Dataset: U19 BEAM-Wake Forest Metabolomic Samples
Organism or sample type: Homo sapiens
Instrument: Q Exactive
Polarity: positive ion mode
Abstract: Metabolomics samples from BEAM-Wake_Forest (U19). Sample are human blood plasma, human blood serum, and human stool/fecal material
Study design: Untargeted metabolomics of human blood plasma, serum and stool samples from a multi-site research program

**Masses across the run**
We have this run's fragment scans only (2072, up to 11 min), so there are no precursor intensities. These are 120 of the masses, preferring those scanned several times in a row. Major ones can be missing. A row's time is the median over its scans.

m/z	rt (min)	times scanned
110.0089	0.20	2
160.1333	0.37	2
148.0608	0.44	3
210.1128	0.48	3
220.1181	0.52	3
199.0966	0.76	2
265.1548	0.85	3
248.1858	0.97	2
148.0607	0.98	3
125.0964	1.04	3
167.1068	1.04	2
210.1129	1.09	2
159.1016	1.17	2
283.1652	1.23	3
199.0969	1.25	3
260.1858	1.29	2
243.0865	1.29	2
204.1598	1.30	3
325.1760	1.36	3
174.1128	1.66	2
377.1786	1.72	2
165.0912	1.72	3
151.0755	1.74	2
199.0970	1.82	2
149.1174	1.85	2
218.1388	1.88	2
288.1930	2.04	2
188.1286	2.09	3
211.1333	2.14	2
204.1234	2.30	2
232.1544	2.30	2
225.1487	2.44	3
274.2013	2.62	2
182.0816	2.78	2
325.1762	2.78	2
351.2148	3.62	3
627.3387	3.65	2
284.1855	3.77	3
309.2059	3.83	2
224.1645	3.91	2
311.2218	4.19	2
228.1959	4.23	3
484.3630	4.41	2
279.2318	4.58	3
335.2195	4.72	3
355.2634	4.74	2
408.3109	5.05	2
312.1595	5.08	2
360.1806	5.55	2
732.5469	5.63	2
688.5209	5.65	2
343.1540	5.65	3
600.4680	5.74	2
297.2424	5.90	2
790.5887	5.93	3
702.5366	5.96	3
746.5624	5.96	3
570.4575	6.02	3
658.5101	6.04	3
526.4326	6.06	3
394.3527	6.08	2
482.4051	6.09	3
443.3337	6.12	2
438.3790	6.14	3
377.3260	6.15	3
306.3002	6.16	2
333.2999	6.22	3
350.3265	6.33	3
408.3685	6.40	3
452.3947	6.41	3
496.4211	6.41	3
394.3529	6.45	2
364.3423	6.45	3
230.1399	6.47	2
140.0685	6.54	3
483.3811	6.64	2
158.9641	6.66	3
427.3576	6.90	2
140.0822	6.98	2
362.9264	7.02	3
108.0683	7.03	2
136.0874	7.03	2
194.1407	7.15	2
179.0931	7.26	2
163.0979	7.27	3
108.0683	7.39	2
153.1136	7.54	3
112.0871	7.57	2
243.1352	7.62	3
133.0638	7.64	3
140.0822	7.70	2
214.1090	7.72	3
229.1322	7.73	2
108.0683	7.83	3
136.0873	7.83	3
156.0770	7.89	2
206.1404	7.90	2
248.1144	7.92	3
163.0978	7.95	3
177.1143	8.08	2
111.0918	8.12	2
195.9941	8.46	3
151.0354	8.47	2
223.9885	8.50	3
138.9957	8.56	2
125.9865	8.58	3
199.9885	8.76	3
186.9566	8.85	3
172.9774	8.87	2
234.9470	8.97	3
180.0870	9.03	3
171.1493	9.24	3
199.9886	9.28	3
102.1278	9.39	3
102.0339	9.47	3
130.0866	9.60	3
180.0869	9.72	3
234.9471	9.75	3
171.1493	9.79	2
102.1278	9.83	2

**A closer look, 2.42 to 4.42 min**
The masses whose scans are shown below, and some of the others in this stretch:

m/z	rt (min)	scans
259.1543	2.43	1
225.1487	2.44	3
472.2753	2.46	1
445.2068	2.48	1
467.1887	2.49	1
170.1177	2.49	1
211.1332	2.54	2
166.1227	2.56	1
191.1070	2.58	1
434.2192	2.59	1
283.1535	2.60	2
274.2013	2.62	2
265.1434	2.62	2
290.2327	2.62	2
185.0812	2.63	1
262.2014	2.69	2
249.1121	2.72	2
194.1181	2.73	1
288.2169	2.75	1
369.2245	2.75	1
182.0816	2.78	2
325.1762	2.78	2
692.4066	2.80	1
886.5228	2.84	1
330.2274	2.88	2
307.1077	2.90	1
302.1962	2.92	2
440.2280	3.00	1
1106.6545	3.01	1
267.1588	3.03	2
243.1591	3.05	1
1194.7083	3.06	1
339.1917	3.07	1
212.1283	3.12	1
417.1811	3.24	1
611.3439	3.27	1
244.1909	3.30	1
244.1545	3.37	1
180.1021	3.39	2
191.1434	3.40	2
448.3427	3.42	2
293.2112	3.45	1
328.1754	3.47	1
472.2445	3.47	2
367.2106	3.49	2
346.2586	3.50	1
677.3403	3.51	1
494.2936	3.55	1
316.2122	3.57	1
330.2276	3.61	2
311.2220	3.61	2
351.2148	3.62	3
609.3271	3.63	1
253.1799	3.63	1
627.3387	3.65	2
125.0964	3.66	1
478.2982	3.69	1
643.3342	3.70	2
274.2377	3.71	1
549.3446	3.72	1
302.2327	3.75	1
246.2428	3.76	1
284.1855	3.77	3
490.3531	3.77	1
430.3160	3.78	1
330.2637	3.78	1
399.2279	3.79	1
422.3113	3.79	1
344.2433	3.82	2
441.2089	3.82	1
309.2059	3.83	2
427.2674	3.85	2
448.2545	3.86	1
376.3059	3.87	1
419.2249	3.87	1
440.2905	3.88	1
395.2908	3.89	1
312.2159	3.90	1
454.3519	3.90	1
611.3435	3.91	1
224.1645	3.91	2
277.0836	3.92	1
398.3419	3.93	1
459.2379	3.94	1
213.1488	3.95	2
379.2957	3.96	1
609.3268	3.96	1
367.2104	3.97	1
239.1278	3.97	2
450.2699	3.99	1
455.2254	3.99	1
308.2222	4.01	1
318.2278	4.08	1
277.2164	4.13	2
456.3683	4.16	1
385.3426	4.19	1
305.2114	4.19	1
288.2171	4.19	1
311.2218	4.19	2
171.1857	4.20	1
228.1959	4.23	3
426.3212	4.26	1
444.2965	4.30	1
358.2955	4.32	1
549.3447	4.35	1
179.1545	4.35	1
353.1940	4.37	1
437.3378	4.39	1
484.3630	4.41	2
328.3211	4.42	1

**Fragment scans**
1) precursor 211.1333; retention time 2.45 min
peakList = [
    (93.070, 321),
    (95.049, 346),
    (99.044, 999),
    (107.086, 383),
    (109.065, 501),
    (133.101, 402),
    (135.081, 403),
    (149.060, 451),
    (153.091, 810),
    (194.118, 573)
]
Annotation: Ion C12H19O3+, likely [M+H]+ of C12H18O3; structure open. Confidence 0.88.
Peak formulas, by exact mass:
- 153.091: C9H13O2+
- 149.060: C9H9O2+
- 135.081: C9H11O+
- 133.101: C10H13+
- 109.065: C7H9O+
- 107.086: C8H11+
- 99.044: C5H7O2+
- 95.049: C6H7O+
- 93.070: C7H9+

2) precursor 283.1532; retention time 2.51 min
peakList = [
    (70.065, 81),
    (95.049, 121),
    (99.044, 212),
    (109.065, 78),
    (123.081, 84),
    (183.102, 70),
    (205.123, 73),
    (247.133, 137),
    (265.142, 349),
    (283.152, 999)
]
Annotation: Precursor loses H2O to 265.142, 2 H2O to 247.133. Low-mass fragments fit 123.081 C8H11O+, 109.065 C7H9O+, 99.044 C5H7O2+, 95.049 C6H7O+, 70.065 C4H8N+.

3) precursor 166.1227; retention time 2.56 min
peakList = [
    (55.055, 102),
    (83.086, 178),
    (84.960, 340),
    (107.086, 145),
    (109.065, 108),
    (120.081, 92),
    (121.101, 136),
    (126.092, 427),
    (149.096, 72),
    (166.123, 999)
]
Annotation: Composition C10H16NO+; not identified further. Confidence 0.93.
Peak formulas, by exact mass:
- 166.123: precursor
- 149.096: C10H13O+
- 126.092: C7H12NO+
- 121.101: C9H13+
- 120.081: C8H10N+
- 109.065: C7H9O+
- 107.086: C8H11+
- 83.086: C6H11+
- 55.055: C4H7+

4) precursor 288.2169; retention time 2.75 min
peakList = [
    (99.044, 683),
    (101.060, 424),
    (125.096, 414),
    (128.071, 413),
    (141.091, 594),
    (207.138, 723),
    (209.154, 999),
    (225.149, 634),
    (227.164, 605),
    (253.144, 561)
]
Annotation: Best ion formula, uncertain: C15H30NO4+. Confidence 0.79.
Peak formulas, by exact mass:
- 227.164: C13H23O3+
- 225.149: C13H21O3+
- 209.154: C13H21O2+
- 207.138: C13H19O2+
- 141.091: C8H13O2+
- 125.096: C8H13O+
- 101.060: C5H9O2+
- 99.044: C5H7O2+

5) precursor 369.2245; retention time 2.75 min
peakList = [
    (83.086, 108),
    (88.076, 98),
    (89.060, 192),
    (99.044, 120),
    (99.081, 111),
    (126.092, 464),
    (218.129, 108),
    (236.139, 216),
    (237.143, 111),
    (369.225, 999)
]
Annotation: Low-mass fragments fit 126.092 C7H12NO+, 99.081 C6H11O+, 99.044 C5H7O2+, 89.060 C4H9O2+, 88.076 C4H10NO+, 83.086 C6H11+.

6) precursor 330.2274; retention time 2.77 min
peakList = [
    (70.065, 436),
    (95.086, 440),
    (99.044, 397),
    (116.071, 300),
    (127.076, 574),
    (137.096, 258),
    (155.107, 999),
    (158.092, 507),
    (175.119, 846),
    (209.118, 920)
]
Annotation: Best ion formula, uncertain: C17H32NO5+. Confidence 0.79.
Peak formulas, by exact mass:
- 155.107: C9H15O2+
- 137.096: C9H13O+
- 127.076: C7H11O2+
- 99.044: C5H7O2+
- 95.086: C7H11+

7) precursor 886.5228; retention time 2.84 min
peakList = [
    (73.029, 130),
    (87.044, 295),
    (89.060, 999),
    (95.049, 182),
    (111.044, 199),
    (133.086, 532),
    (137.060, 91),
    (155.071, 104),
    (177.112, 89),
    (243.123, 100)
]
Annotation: Low-mass fragments fit 155.071 C8H11O3+, 137.060 C8H9O2+, 133.086 C6H13O3+, 111.044 C6H7O2+, 95.049 C6H7O+, 89.060 C4H9O2+, 87.044 C4H7O2+, 73.029 C3H5O2+.

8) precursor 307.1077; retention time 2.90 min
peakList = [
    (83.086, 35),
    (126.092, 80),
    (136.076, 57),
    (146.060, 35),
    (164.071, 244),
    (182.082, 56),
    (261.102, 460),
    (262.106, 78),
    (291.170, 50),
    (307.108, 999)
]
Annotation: Best ion formula, uncertain: C18H15N2O3+. Confidence 0.63.
Peak formulas, by exact mass:
- 307.108: precursor
- 261.102: C17H13N2O+
- 164.071: C9H10NO2+
- 146.060: C9H8NO+
- 136.076: C8H10NO+

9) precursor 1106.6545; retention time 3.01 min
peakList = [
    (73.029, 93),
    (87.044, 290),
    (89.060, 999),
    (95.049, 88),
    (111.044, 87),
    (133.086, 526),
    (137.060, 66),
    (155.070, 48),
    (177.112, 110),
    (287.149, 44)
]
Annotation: Low-mass fragments fit 137.060 C8H9O2+, 133.086 C6H13O3+, 111.044 C6H7O2+, 95.049 C6H7O+, 89.060 C4H9O2+, 87.044 C4H7O2+, 73.029 C3H5O2+.

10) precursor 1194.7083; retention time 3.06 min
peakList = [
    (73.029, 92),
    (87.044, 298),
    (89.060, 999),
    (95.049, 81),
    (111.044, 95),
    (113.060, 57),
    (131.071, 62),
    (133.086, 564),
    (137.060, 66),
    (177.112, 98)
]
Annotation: Ion C52H108NO28+, likely [2M+NH4]+ of C26H52O14; structure open. Another ion of the same compound would help confirm this. Confidence 0.89.
Peak formulas, by exact mass:
- 177.112: C8H17O4+
- 137.060: C8H9O2+
- 133.086: C6H13O3+
- 131.071: C6H11O3+
- 113.060: C6H9O2+
- 111.044: C6H7O2+
- 95.049: C6H7O+
- 89.060: C4H9O2+
- 87.044: C4H7O2+
- 73.029: C3H5O2+

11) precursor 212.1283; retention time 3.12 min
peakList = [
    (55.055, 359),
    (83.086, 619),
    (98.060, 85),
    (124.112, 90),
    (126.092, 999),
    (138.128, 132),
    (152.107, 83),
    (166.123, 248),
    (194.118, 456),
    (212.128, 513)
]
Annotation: Composition C11H18NO3+; not identified further. Confidence 1.00.
Peak formulas, by exact mass:
- 212.128: precursor
- 194.118: C11H16NO2+
- 166.123: C10H16NO+
- 152.107: C9H14NO+
- 138.128: C9H16N+
- 126.092: C7H12NO+
- 124.112: C8H14N+
- 98.060: C5H8NO+
- 83.086: C6H11+
- 55.055: C4H7+

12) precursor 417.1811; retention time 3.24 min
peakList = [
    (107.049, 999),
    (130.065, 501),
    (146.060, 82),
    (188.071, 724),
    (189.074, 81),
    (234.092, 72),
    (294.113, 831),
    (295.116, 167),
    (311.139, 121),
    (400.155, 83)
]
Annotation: Ion C25H25N2O4+, likely [M+H]+ of C25H24N2O4; structure open. Confidence 0.99.
Peak formulas, by exact mass:
- 400.155: C25H22NO4+
- 311.139: C18H19N2O3+
- 294.113: C18H16NO3+
- 234.092: C16H12NO+
- 188.071: C11H10NO2+
- 146.060: C9H8NO+
- 130.065: C9H8N+
- 107.049: C7H7O+

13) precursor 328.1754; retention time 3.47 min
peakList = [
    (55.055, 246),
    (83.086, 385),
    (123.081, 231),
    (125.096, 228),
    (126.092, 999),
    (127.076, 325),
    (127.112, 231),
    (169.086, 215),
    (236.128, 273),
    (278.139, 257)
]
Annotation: Best ion formula, uncertain: C16H26NO6+. Confidence 0.80.
Peak formulas, by exact mass:
- 278.139: C15H20NO4+
- 236.128: C13H18NO3+
- 169.086: C9H13O3+
- 127.112: C8H15O+
- 127.076: C7H11O2+
- 126.092: C7H12NO+
- 125.096: C8H13O+
- 123.081: C8H11O+
- 83.086: C6H11+
- 55.055: C4H7+

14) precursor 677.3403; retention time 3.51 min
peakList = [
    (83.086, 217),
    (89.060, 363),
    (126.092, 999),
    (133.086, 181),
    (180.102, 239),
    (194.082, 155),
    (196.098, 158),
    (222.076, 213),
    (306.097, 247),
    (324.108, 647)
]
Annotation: Low-mass fragments fit 133.086 C6H13O3+, 126.092 C7H12NO+, 89.060 C4H9O2+, 83.086 C6H11+.

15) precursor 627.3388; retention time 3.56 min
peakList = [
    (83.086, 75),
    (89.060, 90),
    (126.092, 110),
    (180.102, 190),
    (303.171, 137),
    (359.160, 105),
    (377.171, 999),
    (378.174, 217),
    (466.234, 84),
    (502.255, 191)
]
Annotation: Ion C33H47N4O8+, likely [M+H]+ of C33H46N4O8; structure open. Confidence 0.97. Class: Tetrapyrroles and derivatives.
Peak formulas, by exact mass:
- 502.255: C26H36N3O7+
- 466.234: C26H32N3O5+
- 377.171: C19H25N2O6+
- 359.160: C19H23N2O5+
- 303.171: C17H23N2O3+
- 180.102: C10H14NO2+
- 126.092: C7H12NO+
- 83.086: C6H11+

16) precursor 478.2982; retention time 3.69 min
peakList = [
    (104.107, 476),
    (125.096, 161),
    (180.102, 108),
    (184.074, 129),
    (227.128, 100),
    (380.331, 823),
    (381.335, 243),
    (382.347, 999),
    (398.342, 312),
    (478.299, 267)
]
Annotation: Best ion formula, uncertain: C27H44NO4S+. A better scan would help confirm this. Confidence 0.76.
Peak formulas, by exact mass:
- 478.299: precursor
- 398.342: C27H44NO+
- 382.347: C27H44N+
- 380.331: C27H42N+
- 227.128: C12H19O4+
- 180.102: C10H14NO2+
- 125.096: C8H13O+
- 104.107: C5H14NO+

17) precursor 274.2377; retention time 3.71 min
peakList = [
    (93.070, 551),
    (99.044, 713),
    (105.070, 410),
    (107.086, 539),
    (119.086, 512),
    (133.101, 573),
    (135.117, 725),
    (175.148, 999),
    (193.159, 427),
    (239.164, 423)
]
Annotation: Best ion formula, uncertain: C15H32NO3+. Confidence 0.56.
Peak formulas, by exact mass:
- 193.159: C13H21O+
- 175.148: C13H19+
- 135.117: C10H15+
- 133.101: C10H13+
- 119.086: C9H11+
- 107.086: C8H11+
- 105.070: C8H9+
- 99.044: C5H7O2+
- 93.070: C7H9+

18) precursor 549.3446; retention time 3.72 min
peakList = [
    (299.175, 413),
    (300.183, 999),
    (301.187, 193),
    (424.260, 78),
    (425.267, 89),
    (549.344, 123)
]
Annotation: Composition C32H45N4O4+; not identified further. Confidence 0.91. Class: Tetrapyrroles and derivatives. A better scan would help confirm this.
Peak formulas, by exact mass:
- 549.344: precursor
- 424.260: C25H34N3O3+
- 300.183: C18H24N2O2+•
- 299.175: C18H23N2O2+

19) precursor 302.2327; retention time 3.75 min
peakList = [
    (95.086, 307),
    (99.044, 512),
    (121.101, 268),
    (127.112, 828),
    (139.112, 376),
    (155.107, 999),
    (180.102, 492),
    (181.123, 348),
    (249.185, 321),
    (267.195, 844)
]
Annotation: Ion C16H32NO4+, likely [M+NH4]+ of C16H28O4; structure open. Confidence 0.78.
Peak formulas, by exact mass:
- 267.195: C16H27O3+
- 249.185: C16H25O2+
- 155.107: C9H15O2+
- 139.112: C9H15O+
- 127.112: C8H15O+
- 121.101: C9H13+
- 99.044: C5H7O2+
- 95.086: C7H11+

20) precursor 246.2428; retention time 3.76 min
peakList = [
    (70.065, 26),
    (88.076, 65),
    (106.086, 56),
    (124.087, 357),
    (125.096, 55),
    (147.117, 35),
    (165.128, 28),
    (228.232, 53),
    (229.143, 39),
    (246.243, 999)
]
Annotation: Best ion formula, uncertain: C14H32NO2+.

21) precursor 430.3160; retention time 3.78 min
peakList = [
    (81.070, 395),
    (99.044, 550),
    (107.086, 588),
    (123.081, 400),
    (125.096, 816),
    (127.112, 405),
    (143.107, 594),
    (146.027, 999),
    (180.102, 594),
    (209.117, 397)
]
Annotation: Best ion formula, uncertain: C23H44NO6+. A better scan would help confirm this. Confidence 0.71.
Peak formulas, by exact mass:
- 209.117: C12H17O3+
- 180.102: C10H14NO2+
- 143.107: C8H15O2+
- 127.112: C8H15O+
- 125.096: C8H13O+
- 123.081: C8H11O+
- 107.086: C8H11+
- 99.044: C5H7O2+
- 81.070: C6H9+

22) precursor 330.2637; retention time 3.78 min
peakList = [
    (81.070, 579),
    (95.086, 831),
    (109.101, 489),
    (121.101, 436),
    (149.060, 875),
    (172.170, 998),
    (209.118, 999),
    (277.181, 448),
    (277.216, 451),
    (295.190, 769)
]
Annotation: Ion C18H36NO4+, likely [M+H]+ of C18H35NO4; structure open. A better scan would help confirm this. Confidence 0.72.
Peak formulas, by exact mass:
- 277.216: C18H29O2+
- 172.170: C10H22NO+
- 149.060: C9H9O2+
- 121.101: C9H13+
- 109.101: C8H13+
- 95.086: C7H11+
- 81.070: C6H9+

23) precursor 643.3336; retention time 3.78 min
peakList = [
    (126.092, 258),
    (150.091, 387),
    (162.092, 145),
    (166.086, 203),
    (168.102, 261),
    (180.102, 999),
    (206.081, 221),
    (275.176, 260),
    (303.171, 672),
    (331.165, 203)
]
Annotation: Low-mass fragments fit 166.086 C9H12NO2+, 150.091 C9H12NO+, 126.092 C7H12NO+. Formula candidates: C33H47N4O9+ 0.24.

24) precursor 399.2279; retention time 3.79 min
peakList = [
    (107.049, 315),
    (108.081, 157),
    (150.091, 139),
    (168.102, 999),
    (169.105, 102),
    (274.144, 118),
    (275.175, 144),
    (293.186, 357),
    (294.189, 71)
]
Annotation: Ion C23H31N2O4+, likely [M+H]+ of C23H30N2O4; structure open. Confidence 0.85.
Peak formulas, by exact mass:
- 293.186: C16H25N2O3+
- 275.175: C16H23N2O2+
- 274.144: C16H20NO3+
- 168.102: C9H14NO2+
- 150.091: C9H12NO+
- 108.081: C7H10N+
- 107.049: C7H7O+

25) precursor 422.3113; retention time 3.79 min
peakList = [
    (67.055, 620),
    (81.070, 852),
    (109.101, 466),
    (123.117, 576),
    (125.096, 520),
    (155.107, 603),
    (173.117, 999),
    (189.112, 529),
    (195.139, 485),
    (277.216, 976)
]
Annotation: Likely the lipid MG 18:1;O3 (C21H40O7, [M+NH4]+). Confidence 0.84.
Peak formulas, by exact mass:
- 277.216: C18H29O2+
- 195.139: C12H19O2+
- 189.112: C9H17O4+
- 173.117: C9H17O3+
- 155.107: C9H15O2+
- 125.096: C8H13O+
- 123.117: C9H15+
- 109.101: C8H13+
- 81.070: C6H9+
- 67.055: C5H7+

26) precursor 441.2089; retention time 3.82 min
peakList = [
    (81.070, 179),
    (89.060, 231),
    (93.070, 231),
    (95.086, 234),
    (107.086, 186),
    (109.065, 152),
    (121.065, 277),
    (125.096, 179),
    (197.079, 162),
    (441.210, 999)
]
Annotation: Best ion formula, uncertain: C20H34NaO9+.
Peak formulas, by exact mass:
- 441.210: precursor
- 197.079: C8H14NaO4+
- 125.096: C8H13O+
- 121.065: C8H9O+
- 109.065: C7H9O+
- 107.086: C8H11+
- 95.086: C7H11+
- 93.070: C7H9+
- 89.060: C4H9O2+
- 81.070: C6H9+

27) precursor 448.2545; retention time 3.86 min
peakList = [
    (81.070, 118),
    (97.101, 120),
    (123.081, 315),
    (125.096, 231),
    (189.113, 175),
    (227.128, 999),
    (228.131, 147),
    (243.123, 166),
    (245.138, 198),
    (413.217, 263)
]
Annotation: Best ion formula, uncertain: C21H38NO9+.
Peak formulas, by exact mass:
- 413.217: C21H33O8+
- 245.138: C12H21O5+
- 243.123: C12H19O5+
- 227.128: C12H19O4+
- 189.113: C9H17O4+
- 125.096: C8H13O+
- 123.081: C8H11O+
- 97.101: C7H13+
- 81.070: C6H9+

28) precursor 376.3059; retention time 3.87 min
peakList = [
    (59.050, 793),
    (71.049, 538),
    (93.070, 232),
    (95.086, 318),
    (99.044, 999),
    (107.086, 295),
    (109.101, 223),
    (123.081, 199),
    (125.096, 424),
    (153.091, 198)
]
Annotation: Ion C20H42NO5+, likely [M+NH4]+ of C20H38O5; structure open. Confidence 0.80.
Peak formulas, by exact mass:
- 153.091: C9H13O2+
- 125.096: C8H13O+
- 123.081: C8H11O+
- 109.101: C8H13+
- 107.086: C8H11+
- 99.044: C5H7O2+
- 95.086: C7H11+
- 93.070: C7H9+
- 71.049: C4H7O+
- 59.050: C3H7O+

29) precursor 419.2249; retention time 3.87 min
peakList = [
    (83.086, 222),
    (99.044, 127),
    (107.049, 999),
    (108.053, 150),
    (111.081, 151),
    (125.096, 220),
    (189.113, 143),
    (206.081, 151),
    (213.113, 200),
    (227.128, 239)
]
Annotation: Low-mass fragments fit 125.096 C8H13O+, 111.081 C7H11O+, 107.049 C7H7O+, 99.044 C5H7O2+, 83.086 C6H11+. Formula candidates: C24H35O4S+ 0.30; C18H36NaO9+ 0.19.

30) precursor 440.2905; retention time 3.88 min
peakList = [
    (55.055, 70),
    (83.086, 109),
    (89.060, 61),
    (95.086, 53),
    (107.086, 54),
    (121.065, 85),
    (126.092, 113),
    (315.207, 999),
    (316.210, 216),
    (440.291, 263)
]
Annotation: Formula candidates: C26H38N3O3+ 0.54. The first would be C26H37N3O3 as [M+H]+. Assuming C26H38N3O3+: peaks explained: 315.207 C19H27N2O2+, 126.092 C7H12NO+, 121.065 C8H9O+, 107.086 C8H11+, 95.086 C7H11+, 83.086 C6H11+, 55.055 C4H7+.

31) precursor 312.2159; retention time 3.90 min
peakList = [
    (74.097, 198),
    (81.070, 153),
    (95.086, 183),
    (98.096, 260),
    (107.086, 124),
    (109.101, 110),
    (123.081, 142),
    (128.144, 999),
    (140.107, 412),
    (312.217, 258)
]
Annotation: Low-mass fragments fit 140.107 C8H14NO+, 128.144 C8H18N+, 123.081 C8H11O+, 109.101 C8H13+, 107.086 C8H11+, 98.096 C6H12N+, 95.086 C7H11+, 81.070 C6H9+, 74.097 C4H12N+.

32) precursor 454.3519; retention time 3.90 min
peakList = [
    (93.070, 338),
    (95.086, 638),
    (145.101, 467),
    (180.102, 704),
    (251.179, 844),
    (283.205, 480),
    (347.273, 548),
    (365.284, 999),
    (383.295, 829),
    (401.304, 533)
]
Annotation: Composition C26H48NO5+; not identified further. Confidence 0.97. Class: Steroids and steroid derivatives.
Peak formulas, by exact mass:
- 401.304: C26H41O3+
- 383.295: C26H39O2+
- 365.284: C26H37O+
- 180.102: C10H14NO2+
- 145.101: C11H13+
- 95.086: C7H11+
- 93.070: C7H9+

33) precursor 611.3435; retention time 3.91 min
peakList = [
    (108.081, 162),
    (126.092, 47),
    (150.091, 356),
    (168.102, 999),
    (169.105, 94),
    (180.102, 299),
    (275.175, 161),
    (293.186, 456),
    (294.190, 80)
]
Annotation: Best ion formula, uncertain: C33H47N4O7+. Confidence 0.85. Class: Tetrapyrroles and derivatives.
Peak formulas, by exact mass:
- 293.186: C16H25N2O3+
- 275.175: C16H23N2O2+
- 180.102: C10H14NO2+
- 168.102: C9H14NO2+
- 150.091: C9H12NO+
- 126.092: C7H12NO+
- 108.081: C7H10N+

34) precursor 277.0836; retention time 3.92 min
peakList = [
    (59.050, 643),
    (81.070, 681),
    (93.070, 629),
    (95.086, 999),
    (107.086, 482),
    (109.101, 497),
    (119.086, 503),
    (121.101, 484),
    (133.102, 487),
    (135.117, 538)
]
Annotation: Formula candidates: C11H18O6P+ 0.83. The first would be C11H17O6P as [M+H]+. Assuming C11H18O6P+: peaks explained: 135.117 C10H15+, 133.102 C10H13+, 121.101 C9H13+, 119.086 C9H11+, 109.101 C8H13+, 107.086 C8H11+, 95.086 C7H11+, 93.070 C7H9+, 81.070 C6H9+, 59.050 C3H7O+.

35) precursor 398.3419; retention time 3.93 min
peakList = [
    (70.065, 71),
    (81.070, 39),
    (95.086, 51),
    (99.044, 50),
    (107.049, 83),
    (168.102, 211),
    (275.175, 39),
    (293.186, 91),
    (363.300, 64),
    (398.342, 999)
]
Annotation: Best ion formula, uncertain: C27H44NO+. Another ion of the same compound would help confirm this.

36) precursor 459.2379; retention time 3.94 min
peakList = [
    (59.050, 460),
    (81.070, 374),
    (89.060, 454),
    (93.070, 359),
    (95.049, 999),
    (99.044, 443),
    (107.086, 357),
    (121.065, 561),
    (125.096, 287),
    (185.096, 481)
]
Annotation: Composition C26H35O7+; not identified further. Confidence 0.97.
Peak formulas, by exact mass:
- 185.096: C13H13O+
- 125.096: C8H13O+
- 121.065: C8H9O+
- 107.086: C8H11+
- 99.044: C5H7O2+
- 95.049: C6H7O+
- 93.070: C7H9+
- 81.070: C6H9+
- 59.050: C3H7O+

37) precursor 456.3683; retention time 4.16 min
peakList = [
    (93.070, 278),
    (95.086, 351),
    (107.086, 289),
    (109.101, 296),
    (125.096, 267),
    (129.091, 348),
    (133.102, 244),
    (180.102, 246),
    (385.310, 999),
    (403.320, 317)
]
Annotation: Composition C26H50NO5+; not identified further. Confidence 0.99. Class: Steroids and steroid derivatives.
Peak formulas, by exact mass:
- 385.310: C26H41O2+
- 180.102: C10H14NO2+
- 133.102: C10H13+
- 129.091: C7H13O2+
- 125.096: C8H13O+
- 109.101: C8H13+
- 107.086: C8H11+
- 95.086: C7H11+
- 93.070: C7H9+

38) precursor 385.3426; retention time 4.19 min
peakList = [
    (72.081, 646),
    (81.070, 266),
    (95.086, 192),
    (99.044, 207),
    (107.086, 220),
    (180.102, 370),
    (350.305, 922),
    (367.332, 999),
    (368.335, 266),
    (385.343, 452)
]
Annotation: Ion C22H45N2O3+, likely [M+H]+ of C22H44N2O3; structure open. Confidence 0.73.
Peak formulas, by exact mass:
- 385.343: precursor
- 367.332: C22H43N2O2+
- 350.305: C22H40NO2+
- 180.102: C10H14NO2+
- 107.086: C8H11+
- 99.044: C5H7O2+
- 95.086: C7H11+
- 81.070: C6H9+
- 72.081: C4H10N+

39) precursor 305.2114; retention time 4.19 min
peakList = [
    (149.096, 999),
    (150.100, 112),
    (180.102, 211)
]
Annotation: Ion C19H29O3+, likely [M+H]+ of C19H28O3; structure open. Confidence 0.96.
Structure candidates for C19H28O3 [M+H]+, most likely first:
- 0.15 Cc1cc(C)c2c(c1C)OC(C)(CCCC(C)C(=O)O)CC2 (in silico)
- 0.85 none of these
Peak formulas, by exact mass:
- 149.096: C10H13O+

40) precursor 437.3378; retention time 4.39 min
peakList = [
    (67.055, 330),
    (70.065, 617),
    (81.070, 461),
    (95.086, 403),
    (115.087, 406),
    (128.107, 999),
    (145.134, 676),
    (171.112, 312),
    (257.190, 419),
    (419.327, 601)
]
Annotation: Ion C25H45N2O4+, likely [M+H]+ of C25H44N2O4; structure open. Confidence 0.80.
Peak formulas, by exact mass:
- 419.327: C25H43N2O3+
- 171.112: C8H15N2O2+
- 145.134: C7H17N2O+
- 128.107: C7H14NO+
- 115.087: C5H11N2O+
- 95.086: C7H11+
- 81.070: C6H9+
- 70.065: C4H8N+
- 67.055: C5H7+

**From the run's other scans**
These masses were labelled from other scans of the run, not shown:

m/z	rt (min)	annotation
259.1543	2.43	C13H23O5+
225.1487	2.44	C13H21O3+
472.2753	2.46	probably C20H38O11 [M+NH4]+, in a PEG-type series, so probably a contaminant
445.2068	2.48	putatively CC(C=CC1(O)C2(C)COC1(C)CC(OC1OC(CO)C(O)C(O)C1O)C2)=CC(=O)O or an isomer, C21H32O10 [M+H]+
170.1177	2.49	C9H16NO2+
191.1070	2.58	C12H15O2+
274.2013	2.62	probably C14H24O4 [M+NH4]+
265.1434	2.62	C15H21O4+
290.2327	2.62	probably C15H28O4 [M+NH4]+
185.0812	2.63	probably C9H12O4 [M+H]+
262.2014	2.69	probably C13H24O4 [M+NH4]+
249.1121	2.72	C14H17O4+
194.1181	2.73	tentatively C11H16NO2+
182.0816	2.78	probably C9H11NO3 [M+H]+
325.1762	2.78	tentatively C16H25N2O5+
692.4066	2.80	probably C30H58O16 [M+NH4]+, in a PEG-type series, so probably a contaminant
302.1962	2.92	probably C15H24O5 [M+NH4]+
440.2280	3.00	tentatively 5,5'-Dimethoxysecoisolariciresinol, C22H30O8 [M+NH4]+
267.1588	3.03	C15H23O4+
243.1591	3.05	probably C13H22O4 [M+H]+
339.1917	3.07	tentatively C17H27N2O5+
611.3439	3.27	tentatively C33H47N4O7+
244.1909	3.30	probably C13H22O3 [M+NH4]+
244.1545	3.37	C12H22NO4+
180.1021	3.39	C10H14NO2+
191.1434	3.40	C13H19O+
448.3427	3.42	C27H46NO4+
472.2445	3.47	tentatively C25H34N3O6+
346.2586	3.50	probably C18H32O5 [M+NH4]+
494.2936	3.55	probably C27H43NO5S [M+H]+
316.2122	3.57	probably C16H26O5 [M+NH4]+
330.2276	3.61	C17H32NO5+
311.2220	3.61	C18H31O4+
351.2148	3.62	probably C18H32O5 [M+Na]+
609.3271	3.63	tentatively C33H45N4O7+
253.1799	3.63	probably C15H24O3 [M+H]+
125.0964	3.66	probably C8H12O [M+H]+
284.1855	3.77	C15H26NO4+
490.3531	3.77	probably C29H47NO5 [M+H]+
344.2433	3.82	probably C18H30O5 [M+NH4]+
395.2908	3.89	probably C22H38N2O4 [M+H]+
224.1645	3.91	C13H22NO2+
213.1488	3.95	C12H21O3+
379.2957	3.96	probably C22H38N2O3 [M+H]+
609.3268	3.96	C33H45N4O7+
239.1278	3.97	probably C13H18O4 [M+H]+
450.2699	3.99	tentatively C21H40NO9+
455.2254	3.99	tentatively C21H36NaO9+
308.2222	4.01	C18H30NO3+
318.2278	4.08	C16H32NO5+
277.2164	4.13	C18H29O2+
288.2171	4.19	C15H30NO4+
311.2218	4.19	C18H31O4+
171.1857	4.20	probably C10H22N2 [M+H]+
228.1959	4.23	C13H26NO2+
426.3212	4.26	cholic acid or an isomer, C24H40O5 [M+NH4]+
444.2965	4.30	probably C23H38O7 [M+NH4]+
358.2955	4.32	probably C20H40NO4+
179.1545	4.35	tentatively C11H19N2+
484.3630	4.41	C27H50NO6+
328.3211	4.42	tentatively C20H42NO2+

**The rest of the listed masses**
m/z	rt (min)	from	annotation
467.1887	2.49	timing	probably [M+Na]+ of the molecule that gives 445.2068 (C21H32O10)
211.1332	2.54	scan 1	probably C12H18O3 [M+H]+
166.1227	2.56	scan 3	C10H16NO+
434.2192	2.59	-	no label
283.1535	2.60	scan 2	no label
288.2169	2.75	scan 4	tentatively C15H30NO4+
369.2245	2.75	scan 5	no label
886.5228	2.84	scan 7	no label
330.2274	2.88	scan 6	tentatively C17H32NO5+
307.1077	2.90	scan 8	tentatively C18H15N2O3+
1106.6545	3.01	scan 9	no label
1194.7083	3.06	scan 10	probably C26H52O14 [2M+NH4]+
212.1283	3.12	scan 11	C11H18NO3+
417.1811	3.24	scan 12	probably C25H24N2O4 [M+H]+
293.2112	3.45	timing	probably [M+H-2H2O]+ of the molecule that gives 346.2586 (C18H32O5)
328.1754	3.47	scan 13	tentatively C16H26NO6+
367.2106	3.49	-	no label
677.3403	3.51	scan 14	no label
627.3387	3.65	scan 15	probably C33H46N4O8 [M+H]+
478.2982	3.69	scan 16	tentatively C27H44NO4S+
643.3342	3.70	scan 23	no label
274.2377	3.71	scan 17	tentatively C15H32NO3+
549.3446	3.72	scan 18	probably C32H45N4O4+
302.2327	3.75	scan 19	probably C16H28O4 [M+NH4]+
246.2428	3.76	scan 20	tentatively C14H32NO2+
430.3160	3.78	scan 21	tentatively C23H44NO6+
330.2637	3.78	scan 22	probably C18H35NO4 [M+H]+
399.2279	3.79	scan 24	probably C23H30N2O4 [M+H]+
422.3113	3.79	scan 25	likely MG 18:1;O3, C21H40O7 [M+NH4]+
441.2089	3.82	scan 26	tentatively C20H34NaO9+
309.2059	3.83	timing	probably [M+H-H2O]+ of the molecule that gives 344.2433 (C18H30O5)
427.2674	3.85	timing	probably [M+Na]+ of the molecule that gives 422.3113 (likely MG 18:1;O3)
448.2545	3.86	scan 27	tentatively C21H38NO9+
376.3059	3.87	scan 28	probably C20H38O5 [M+NH4]+
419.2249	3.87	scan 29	no label
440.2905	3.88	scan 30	no label
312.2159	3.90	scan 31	no label
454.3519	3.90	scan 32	C26H48NO5+
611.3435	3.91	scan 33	tentatively C33H47N4O7+
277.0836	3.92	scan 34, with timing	probably [M+K]+ of the molecule that gives 239.1278 (C13H18O4)
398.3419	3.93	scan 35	tentatively C27H44NO+
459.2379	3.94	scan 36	C26H35O7+
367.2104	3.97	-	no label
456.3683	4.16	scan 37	C26H50NO5+
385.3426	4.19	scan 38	probably C22H44N2O3 [M+H]+
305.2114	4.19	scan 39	probably C19H28O3 [M+H]+
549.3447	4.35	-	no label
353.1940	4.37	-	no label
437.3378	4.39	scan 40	probably C25H44N2O4 [M+H]+

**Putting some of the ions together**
- At 2.48 min, 2 masses probably come from one molecule, putatively CC(C=CC1(O)C2(C)COC1(C)CC(OC1OC(CO)C(O)C(O)C1O)C2)=CC(=O)O or an isomer (C21H32O10): 445.2068 [M+H]+ and 467.1887 [M+Na]+.
- At 3.50 min, 2 masses probably come from one molecule, C18H32O5: 346.2586 [M+NH4]+ and 293.2112 [M+H-2H2O]+.
- At 3.79 min, 2 masses probably come from one molecule, likely MG 18:1;O3 (C21H40O7): 422.3113 [M+NH4]+ and 427.2674 [M+Na]+.
- At 3.82 min, 2 masses probably come from one molecule, C18H30O5: 344.2433 [M+NH4]+ and 309.2059 [M+H-H2O]+.
- At 3.97 min, 2 masses probably come from one molecule, C13H18O4: 239.1278 [M+H]+ and 277.0836 [M+K]+.